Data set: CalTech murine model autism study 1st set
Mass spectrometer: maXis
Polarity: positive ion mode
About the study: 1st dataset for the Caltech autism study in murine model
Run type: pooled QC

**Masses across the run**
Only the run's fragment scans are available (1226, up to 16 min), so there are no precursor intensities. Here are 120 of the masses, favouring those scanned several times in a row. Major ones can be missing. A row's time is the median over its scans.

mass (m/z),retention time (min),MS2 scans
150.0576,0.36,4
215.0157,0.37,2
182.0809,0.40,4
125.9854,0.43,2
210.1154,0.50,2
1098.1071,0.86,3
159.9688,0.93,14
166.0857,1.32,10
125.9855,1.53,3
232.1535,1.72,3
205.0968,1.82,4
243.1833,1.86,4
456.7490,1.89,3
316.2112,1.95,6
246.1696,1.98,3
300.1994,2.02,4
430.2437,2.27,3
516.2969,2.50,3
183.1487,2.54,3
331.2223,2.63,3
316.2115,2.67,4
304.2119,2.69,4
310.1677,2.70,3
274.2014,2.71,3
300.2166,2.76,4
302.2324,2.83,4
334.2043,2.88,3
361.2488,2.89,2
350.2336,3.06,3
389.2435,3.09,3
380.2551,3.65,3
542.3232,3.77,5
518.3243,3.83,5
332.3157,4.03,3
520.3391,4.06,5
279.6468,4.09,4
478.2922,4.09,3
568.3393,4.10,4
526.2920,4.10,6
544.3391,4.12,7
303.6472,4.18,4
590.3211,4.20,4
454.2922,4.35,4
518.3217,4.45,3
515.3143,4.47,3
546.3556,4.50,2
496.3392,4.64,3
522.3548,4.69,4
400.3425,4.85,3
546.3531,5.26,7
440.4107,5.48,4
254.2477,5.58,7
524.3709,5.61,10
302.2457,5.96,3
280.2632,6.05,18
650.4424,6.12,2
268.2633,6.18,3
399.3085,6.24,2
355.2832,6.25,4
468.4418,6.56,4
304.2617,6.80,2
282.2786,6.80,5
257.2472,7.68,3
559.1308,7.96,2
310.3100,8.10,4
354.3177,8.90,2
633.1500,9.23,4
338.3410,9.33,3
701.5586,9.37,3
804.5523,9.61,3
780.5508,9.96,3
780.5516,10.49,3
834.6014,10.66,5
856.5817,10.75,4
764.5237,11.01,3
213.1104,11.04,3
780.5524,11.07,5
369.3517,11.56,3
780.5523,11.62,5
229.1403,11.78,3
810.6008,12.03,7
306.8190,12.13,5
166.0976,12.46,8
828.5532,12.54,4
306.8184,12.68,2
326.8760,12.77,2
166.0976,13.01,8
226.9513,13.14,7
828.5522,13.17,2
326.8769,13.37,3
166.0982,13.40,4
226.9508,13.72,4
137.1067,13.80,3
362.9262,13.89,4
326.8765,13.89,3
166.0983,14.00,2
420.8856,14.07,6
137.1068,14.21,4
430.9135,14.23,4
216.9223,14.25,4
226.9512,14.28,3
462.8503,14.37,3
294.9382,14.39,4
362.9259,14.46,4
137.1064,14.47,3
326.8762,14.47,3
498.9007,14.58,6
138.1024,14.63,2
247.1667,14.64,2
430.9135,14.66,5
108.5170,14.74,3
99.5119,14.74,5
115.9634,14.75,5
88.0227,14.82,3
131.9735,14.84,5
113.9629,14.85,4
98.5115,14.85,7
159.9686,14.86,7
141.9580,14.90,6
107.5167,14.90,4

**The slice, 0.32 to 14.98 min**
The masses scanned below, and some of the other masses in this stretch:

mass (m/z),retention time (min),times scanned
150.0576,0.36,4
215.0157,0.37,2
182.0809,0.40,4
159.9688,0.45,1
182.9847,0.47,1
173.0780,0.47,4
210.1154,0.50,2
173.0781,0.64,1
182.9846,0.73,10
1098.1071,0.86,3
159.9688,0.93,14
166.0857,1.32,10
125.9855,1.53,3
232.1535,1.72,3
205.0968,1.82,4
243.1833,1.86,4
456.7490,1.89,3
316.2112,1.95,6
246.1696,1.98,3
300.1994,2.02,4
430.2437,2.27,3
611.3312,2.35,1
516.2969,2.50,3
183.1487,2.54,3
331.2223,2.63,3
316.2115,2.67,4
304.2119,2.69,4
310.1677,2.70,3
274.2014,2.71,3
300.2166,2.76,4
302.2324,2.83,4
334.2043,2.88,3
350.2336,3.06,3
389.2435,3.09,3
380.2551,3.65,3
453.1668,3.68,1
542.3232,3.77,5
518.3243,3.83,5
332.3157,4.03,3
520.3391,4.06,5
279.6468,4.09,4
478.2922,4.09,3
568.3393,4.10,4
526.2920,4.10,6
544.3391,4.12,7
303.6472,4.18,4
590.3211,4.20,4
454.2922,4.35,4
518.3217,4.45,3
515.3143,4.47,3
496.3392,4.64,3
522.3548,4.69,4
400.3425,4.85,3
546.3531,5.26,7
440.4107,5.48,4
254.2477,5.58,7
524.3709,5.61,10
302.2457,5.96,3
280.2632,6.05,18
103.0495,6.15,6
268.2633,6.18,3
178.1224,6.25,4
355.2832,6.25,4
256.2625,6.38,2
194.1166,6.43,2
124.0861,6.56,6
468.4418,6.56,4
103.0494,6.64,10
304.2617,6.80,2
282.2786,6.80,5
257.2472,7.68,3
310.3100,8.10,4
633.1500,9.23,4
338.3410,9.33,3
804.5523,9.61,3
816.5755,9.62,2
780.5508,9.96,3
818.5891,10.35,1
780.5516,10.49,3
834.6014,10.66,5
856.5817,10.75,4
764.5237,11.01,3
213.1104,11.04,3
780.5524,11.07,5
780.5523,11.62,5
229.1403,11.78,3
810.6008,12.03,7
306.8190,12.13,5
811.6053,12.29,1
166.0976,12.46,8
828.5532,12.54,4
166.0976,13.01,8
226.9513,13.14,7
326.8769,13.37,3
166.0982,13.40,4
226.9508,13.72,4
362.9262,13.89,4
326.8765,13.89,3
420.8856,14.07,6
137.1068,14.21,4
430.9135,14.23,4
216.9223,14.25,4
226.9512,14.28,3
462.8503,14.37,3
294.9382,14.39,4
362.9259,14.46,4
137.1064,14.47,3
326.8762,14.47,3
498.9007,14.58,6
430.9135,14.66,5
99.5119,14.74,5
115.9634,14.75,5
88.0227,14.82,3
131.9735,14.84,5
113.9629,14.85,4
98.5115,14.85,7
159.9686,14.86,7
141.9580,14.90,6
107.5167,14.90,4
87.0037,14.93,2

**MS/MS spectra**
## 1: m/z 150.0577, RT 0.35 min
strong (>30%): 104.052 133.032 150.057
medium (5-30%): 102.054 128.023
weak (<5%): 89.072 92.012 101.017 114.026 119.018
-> Likely Methionine, CSCCC(N)C(=O)O (C5H11NO2S, [M+H]+). Class: Carboxylic acids and derivatives.
Peaks:
  150.057: C5H12NO2S+ precursor
  133.032: C5H9O2S+
  104.052: C4H10NS+
  102.054: C4H8NO2+
Chance of each structure for C5H11NO2S [M+H]+:
  Methionine, CSCCC(N)C(=O)O (0.89)
  none of these (0.11)

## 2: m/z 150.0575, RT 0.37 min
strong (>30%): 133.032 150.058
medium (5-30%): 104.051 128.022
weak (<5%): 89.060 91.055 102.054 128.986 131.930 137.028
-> Likely Methionine, CSCCC(N)C(=O)O (C5H11NO2S, [M+H]+). Class: Carboxylic acids and derivatives. This scan alone may not settle the call.
Peaks:
  150.058: C5H12NO2S+ precursor
  133.032: C5H9O2S+
  104.051: C4H10NS+
  102.054: C4H8NO2+
  89.060: C4H9O2+
Chance of each structure for C5H11NO2S [M+H]+:
  Methionine, CSCCC(N)C(=O)O (0.79)
  none of these (0.21)

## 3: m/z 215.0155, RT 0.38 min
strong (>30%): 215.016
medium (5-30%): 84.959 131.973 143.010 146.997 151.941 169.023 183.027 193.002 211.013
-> No annotation.

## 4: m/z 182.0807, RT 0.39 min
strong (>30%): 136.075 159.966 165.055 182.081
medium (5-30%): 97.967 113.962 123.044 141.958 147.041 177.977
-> Likely Tyrosine, NC(Cc1ccc(O)cc1)C(=O)O (C9H11NO3, [M+H]+). Class: Carboxylic acids and derivatives. This scan alone may not settle the call.
Peaks:
  182.081: C9H12NO3+ precursor
  165.055: C9H9O3+
  136.075: C8H10NO+ tyrosine immonium
  123.044: C7H7O2+
Chance of each structure for C9H11NO3 [M+H]+:
  Tyrosine, NC(Cc1ccc(O)cc1)C(=O)O (0.87)
  none of these (0.13)

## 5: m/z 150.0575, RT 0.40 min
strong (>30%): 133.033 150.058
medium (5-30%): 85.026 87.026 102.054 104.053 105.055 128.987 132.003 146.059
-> Composition C5H12NO2S+; not identified further. This scan alone may not settle the call.

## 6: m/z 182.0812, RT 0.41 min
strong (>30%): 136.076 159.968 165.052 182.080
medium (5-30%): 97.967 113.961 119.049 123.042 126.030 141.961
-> [M+H]+ of C9H11NO3: Tyrosine, NC(Cc1ccc(O)cc1)C(=O)O.

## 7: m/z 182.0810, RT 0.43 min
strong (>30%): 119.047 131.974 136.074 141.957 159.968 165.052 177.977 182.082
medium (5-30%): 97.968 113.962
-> [M+H]+ of C9H11NO3: Tyrosine, NC(Cc1ccc(O)cc1)C(=O)O.

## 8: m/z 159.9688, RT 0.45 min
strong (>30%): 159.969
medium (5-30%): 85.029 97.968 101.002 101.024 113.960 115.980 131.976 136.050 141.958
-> Best ion formula, uncertain: C4H2NO4S+. This scan alone may not settle the call.

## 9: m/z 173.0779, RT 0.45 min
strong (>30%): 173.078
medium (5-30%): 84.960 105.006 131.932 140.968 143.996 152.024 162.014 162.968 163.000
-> Reads as inorganic or metal-containing ion. This scan alone may not settle the call.

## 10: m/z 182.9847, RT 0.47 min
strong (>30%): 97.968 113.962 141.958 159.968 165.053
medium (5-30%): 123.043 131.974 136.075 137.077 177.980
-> Reads as inorganic or metal-containing ion.

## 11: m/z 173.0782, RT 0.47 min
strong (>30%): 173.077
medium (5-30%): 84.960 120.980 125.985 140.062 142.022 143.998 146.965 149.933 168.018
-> Reads as inorganic or metal-containing ion. This scan alone may not settle the call.

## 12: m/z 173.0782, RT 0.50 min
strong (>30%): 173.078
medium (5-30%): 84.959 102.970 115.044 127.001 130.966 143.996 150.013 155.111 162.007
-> Reads as inorganic or metal-containing ion. This scan alone may not settle the call.

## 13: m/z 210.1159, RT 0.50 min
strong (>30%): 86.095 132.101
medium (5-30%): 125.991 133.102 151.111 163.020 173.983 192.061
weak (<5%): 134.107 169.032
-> Ranked ion formulas (unconfirmed): C8H20NO3S+, score 0.29.

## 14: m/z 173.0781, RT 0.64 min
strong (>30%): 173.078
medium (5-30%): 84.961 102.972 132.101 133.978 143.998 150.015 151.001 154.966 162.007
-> Reads as inorganic or metal-containing ion. This scan alone may not settle the call.

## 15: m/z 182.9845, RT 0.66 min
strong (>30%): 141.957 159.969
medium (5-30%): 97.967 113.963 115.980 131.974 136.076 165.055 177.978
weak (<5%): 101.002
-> Reads as inorganic or metal-containing ion.

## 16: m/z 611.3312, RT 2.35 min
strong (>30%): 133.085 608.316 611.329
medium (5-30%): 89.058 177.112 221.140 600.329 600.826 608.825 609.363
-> No annotation.

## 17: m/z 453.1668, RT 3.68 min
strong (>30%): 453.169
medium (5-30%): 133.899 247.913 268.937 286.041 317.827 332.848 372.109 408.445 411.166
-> Best ion formula, uncertain: C24H30KO6+. Another ion of the same compound would help confirm this.

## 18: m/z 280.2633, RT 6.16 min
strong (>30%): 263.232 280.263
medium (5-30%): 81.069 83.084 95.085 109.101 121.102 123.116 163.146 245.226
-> Best ion formula, uncertain: C18H34NO+.
Peaks:
  280.263: C18H34NO+ precursor
  245.226: C18H29+
  123.116: C9H15+
  121.102: C9H13+
  109.101: C8H13+
  95.085: C7H11+
  81.069: C6H9+

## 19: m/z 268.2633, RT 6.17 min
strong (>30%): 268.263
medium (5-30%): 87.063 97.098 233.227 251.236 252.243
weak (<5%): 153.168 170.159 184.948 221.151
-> Best ion formula, uncertain: C17H34NO+.

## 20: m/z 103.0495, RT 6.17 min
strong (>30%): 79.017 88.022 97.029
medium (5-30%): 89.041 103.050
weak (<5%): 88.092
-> Best ion formula, uncertain: C3H7N2O2+. This scan alone may not settle the call. Much of the strong signal is not assigned to this ion.

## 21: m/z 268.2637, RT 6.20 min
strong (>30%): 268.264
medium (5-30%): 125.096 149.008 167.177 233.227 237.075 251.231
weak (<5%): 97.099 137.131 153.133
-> Best ion formula, uncertain: C17H34NO+.

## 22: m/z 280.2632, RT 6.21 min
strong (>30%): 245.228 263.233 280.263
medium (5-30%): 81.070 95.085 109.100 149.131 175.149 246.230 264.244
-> Composition C18H34NO+; not identified further.

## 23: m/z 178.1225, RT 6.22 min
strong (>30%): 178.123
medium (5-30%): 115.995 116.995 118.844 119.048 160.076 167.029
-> Best ion formula, uncertain: C11H16NO+.

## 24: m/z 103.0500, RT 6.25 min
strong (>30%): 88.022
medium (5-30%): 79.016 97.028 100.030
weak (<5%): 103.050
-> Best ion formula, uncertain: C3H7N2O2+. This scan alone may not settle the call. Much of the strong signal is not assigned to this ion.

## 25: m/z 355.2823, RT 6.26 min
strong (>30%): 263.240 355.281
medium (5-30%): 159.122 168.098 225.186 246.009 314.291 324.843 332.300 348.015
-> Best ion formula, uncertain: C21H39O4+. This scan alone may not settle the call. Much of the strong signal is not assigned to this ion.

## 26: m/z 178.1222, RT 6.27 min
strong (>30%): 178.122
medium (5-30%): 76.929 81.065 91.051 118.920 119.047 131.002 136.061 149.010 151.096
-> Best ion formula, uncertain: C11H16NO+.

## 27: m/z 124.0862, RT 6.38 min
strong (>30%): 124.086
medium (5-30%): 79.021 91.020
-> Best ion formula, uncertain: C6H10N3+. This scan alone may not settle the call.

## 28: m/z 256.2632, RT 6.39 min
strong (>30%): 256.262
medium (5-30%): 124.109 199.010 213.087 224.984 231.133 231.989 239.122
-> Best ion formula, uncertain: C16H34NO+. This scan alone may not settle the call.

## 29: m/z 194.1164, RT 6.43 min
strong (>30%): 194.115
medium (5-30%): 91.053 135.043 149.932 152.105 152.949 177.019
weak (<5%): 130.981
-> C11H16NO2+; most likely C11H15NO2 as [M+H]+. No structure assigned.
Peaks:
  194.115: C11H16NO2+ precursor
  152.105: C9H14NO+
  135.043: C8H7O2+
  91.053: C7H7+
Chance of each structure for C11H15NO2 [M+H]+:
  1,3-Benzodioxolylbutanamine, CCC(N)Cc1ccc2c(c1)OCO2 (0.07)
  CNC(C)Cc1cccc(C(=O)O)c1 (in silico) (0.05)
  none of these (0.88)

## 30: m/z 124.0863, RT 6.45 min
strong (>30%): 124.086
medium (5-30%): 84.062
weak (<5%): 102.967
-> Best ion formula, uncertain: C6H10N3+. This scan alone may not settle the call.

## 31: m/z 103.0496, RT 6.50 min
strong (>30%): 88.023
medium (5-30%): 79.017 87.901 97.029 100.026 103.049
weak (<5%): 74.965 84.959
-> Best ion formula, uncertain: C3H7N2O2+. This scan alone may not settle the call. Much of the strong signal is not assigned to this ion.

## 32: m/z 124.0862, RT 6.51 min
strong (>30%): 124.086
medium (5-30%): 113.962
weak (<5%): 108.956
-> Best ion formula, uncertain: C6H10N3+. This scan alone may not settle the call.

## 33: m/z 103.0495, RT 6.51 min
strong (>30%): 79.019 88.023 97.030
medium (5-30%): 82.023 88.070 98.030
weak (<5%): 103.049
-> Best ion formula, uncertain: C3H7N2O2+. This scan alone may not settle the call. Much of the strong signal is not assigned to this ion.

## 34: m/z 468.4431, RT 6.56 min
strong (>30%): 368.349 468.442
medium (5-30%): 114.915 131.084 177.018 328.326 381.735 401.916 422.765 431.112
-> Best ion formula, uncertain: C29H58NO3+. This scan alone may not settle the call.

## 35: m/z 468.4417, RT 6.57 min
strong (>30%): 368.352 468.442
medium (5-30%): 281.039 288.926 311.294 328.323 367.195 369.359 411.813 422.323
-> Best ion formula, uncertain: C29H58NO3+.

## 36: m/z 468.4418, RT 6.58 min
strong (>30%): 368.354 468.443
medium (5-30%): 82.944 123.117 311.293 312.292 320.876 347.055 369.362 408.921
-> Best ion formula, uncertain: C29H58NO3+.

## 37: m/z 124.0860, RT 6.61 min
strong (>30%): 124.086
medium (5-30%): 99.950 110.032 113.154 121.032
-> Best ion formula, uncertain: C6H10N3+.

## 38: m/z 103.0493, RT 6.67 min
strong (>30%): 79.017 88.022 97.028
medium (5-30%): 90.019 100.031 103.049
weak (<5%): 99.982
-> Best ion formula, uncertain: C3H7N2O2+. This scan alone may not settle the call. Much of the strong signal is not assigned to this ion.

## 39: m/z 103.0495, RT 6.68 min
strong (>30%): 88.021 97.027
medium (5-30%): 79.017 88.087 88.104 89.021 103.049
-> Best ion formula, uncertain: C3H7N2O2+. This scan alone may not settle the call. Much of the strong signal is not assigned to this ion.

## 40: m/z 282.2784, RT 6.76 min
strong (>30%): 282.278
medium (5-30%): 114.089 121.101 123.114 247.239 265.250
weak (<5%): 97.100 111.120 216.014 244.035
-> Probably FA 18:1 amide, C18H35NO, as [M+H]+.

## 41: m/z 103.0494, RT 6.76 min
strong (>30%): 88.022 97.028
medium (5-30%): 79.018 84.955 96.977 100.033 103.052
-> Best ion formula, uncertain: C3H7N2O2+. This scan alone may not settle the call. Much of the strong signal is not assigned to this ion.

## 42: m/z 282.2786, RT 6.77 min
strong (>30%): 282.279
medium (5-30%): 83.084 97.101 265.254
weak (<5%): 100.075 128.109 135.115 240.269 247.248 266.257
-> Composition C18H36NO+; not identified further.

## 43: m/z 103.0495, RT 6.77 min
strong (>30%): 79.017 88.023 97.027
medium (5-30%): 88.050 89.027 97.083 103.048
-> Best ion formula, uncertain: C3H7N2O2+. This scan alone may not settle the call. Much of the strong signal is not assigned to this ion.

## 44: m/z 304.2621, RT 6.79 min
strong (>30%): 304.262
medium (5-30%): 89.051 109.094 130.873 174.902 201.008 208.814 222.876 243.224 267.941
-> Elutes with scan 40, and together they fit one molecule, C18H35NO, as [M+H]+ there and [M+Na]+ here. That would make the ion C18H35NNaO+.

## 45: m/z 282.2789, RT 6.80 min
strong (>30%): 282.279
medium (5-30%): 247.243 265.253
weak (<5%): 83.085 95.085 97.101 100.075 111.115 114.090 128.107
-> C18H36NO+; most likely C18H35NO as [M+H]+. No structure assigned. Class: Fatty Acyls.
Peaks:
  282.279: C18H36NO+ precursor
  265.253: C18H33O+
  247.243: C18H31+
  128.107: C7H14NO+
  114.090: C6H12NO+
  100.075: C5H10NO+
  97.101: C7H13+
  95.085: C7H11+
  83.085: C6H11+

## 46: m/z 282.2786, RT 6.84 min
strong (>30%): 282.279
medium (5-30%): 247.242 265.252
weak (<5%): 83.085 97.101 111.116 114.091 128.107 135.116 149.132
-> A weak lead: FA 18:1 amide, C18H35NO, [M+H]+.
Peaks:
  282.279: C18H36NO+ precursor
  265.252: C18H33O+
  247.242: C18H31+
  149.132: C11H17+
  135.116: C10H15+
  128.107: C7H14NO+
  114.091: C6H12NO+
  111.116: C8H15+
  97.101: C7H13+
  83.085: C6H11+

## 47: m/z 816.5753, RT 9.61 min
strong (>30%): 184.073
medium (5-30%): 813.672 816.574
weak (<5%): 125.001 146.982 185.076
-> Probably PC 36:3;O2, C44H82NO10P, as [M+H]+. This scan alone may not settle the call.
Peaks:
  816.574: C44H83NO10P+ precursor
  184.073: C5H15NO4P+

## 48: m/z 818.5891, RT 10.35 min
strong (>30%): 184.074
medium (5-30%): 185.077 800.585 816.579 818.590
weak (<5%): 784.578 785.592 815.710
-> A weak lead: PC 36:2;O2, C44H84NO10P, [M+H]+. The call may need more than this one scan.

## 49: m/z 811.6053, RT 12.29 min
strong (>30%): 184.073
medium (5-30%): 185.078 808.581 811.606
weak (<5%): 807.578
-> Probably PC 38:4, C46H84NO8P, as [M+H]+. The selected precursor is its M+1 isotope peak.

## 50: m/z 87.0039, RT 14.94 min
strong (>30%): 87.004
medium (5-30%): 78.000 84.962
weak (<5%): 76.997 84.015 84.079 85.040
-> No confident match or formula.

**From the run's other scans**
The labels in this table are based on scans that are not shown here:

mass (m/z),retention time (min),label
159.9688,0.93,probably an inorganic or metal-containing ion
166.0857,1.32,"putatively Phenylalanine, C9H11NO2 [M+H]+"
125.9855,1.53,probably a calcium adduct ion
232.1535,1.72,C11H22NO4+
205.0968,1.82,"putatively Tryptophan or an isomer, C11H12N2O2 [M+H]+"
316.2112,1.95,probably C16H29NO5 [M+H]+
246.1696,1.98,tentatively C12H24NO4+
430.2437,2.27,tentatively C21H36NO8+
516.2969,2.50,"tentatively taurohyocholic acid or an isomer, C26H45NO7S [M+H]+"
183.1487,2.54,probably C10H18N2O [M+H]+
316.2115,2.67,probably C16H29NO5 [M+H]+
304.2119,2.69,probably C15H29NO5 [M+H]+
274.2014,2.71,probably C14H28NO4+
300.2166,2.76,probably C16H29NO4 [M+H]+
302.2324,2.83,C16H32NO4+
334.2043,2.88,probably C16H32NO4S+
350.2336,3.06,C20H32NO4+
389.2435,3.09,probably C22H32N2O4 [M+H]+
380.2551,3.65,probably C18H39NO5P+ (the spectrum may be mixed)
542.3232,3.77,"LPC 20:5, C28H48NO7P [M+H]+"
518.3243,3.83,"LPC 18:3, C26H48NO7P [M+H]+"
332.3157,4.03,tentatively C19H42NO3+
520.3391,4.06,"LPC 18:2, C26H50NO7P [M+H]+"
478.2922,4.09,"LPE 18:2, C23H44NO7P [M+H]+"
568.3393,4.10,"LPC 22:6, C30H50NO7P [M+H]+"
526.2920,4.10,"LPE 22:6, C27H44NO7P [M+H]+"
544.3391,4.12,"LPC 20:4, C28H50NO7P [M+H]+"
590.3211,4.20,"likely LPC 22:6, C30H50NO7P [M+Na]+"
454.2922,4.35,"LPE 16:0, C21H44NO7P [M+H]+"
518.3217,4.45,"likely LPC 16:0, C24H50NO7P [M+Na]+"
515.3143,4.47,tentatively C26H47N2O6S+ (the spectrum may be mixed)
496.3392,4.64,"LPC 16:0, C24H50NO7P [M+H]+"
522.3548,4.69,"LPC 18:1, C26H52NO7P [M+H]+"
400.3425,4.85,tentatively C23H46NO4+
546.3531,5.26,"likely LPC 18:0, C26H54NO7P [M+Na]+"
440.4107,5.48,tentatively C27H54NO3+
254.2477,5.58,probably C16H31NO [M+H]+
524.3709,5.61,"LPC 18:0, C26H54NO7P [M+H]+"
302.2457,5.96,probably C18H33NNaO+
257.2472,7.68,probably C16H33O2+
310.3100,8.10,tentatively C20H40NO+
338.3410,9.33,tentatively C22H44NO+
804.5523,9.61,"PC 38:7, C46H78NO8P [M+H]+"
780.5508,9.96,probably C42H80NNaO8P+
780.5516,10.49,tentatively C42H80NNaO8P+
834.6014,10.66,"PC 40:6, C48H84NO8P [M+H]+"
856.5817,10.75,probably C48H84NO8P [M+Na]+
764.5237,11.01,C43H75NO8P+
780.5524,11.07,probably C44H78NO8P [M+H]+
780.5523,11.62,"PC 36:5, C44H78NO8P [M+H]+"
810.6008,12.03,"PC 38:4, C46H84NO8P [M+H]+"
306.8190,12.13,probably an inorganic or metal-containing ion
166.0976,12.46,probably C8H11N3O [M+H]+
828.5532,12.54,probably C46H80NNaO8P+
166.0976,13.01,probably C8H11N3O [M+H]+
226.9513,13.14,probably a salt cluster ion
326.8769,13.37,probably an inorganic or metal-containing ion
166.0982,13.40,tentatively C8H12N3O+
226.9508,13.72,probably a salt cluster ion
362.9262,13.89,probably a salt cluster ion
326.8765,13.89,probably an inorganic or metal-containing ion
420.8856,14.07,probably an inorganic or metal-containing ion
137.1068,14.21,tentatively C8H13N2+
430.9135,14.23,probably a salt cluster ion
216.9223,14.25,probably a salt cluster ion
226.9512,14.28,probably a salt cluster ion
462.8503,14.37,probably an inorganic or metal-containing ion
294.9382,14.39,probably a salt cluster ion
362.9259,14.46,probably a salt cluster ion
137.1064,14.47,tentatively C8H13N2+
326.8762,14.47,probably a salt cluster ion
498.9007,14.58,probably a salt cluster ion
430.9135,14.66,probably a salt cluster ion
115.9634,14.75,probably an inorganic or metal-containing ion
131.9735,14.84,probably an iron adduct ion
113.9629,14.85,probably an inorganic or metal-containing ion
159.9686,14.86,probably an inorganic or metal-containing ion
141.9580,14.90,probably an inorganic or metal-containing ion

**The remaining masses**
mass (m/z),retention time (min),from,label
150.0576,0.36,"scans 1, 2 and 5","likely Methionine, C5H11NO2S [M+H]+"
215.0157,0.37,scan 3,unknown
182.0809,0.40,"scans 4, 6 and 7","likely Tyrosine, C9H11NO3 [M+H]+"
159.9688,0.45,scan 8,tentatively C4H2NO4S+
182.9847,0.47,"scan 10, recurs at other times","probably an inorganic or metal-containing ion (perhaps background, or a peak's tail)"
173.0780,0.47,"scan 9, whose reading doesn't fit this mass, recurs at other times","unknown (perhaps background, or a peak's tail)"
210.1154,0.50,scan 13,unknown
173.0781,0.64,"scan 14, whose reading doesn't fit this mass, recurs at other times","unknown (perhaps background, or a peak's tail)"
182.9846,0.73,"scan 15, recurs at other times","probably an inorganic or metal-containing ion (perhaps background, or a peak's tail)"
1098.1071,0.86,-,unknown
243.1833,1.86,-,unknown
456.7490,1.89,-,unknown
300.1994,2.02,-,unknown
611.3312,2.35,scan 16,unknown
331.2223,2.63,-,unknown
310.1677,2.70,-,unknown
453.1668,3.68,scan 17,tentatively C24H30KO6+
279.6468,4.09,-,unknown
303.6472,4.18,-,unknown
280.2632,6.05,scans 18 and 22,tentatively C18H34NO+
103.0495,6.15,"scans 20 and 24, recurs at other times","tentatively C3H7N2O2+ (the spectrum may be mixed) (perhaps background, or a peak's tail)"
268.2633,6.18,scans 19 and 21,tentatively C17H34NO+
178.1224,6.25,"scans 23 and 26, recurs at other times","tentatively C11H16NO+ (perhaps background, or a peak's tail)"
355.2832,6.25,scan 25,tentatively C21H39O4+ (the spectrum may be mixed)
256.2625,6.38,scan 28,tentatively C16H34NO+
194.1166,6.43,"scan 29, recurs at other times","probably C11H15NO2 [M+H]+ (perhaps background, or a peak's tail)"
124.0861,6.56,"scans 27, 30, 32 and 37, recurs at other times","tentatively C6H10N3+ (perhaps background, or a peak's tail)"
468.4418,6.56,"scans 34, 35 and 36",tentatively C29H58NO3+
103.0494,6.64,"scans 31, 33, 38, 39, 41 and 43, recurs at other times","tentatively C3H7N2O2+ (the spectrum may be mixed) (perhaps background, or a peak's tail)"
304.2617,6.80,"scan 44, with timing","probably [M+Na]+ of the molecule that gives 282.2786 (likely FA 18:1 amide), usually a lab contaminant"
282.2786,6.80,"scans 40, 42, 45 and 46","likely FA 18:1 amide, C18H35NO [M+H]+, usually a lab contaminant"
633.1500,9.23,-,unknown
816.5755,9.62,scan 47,"likely PC 36:3;O2, C44H82NO10P [M+H]+"
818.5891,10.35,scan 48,"tentatively PC 36:2;O2, C44H84NO10P [M+H]+"
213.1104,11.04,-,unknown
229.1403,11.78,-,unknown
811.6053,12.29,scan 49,perhaps an isotope peak of C46H85NO8P+
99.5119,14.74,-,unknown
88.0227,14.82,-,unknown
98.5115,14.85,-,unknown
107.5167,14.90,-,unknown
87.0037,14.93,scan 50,unknown

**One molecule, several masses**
- At 6.80 min, 2 masses probably come from one molecule, likely FA 18:1 amide (C18H35NO), usually a lab contaminant: 282.2786 [M+H]+ and 304.2617 [M+Na]+.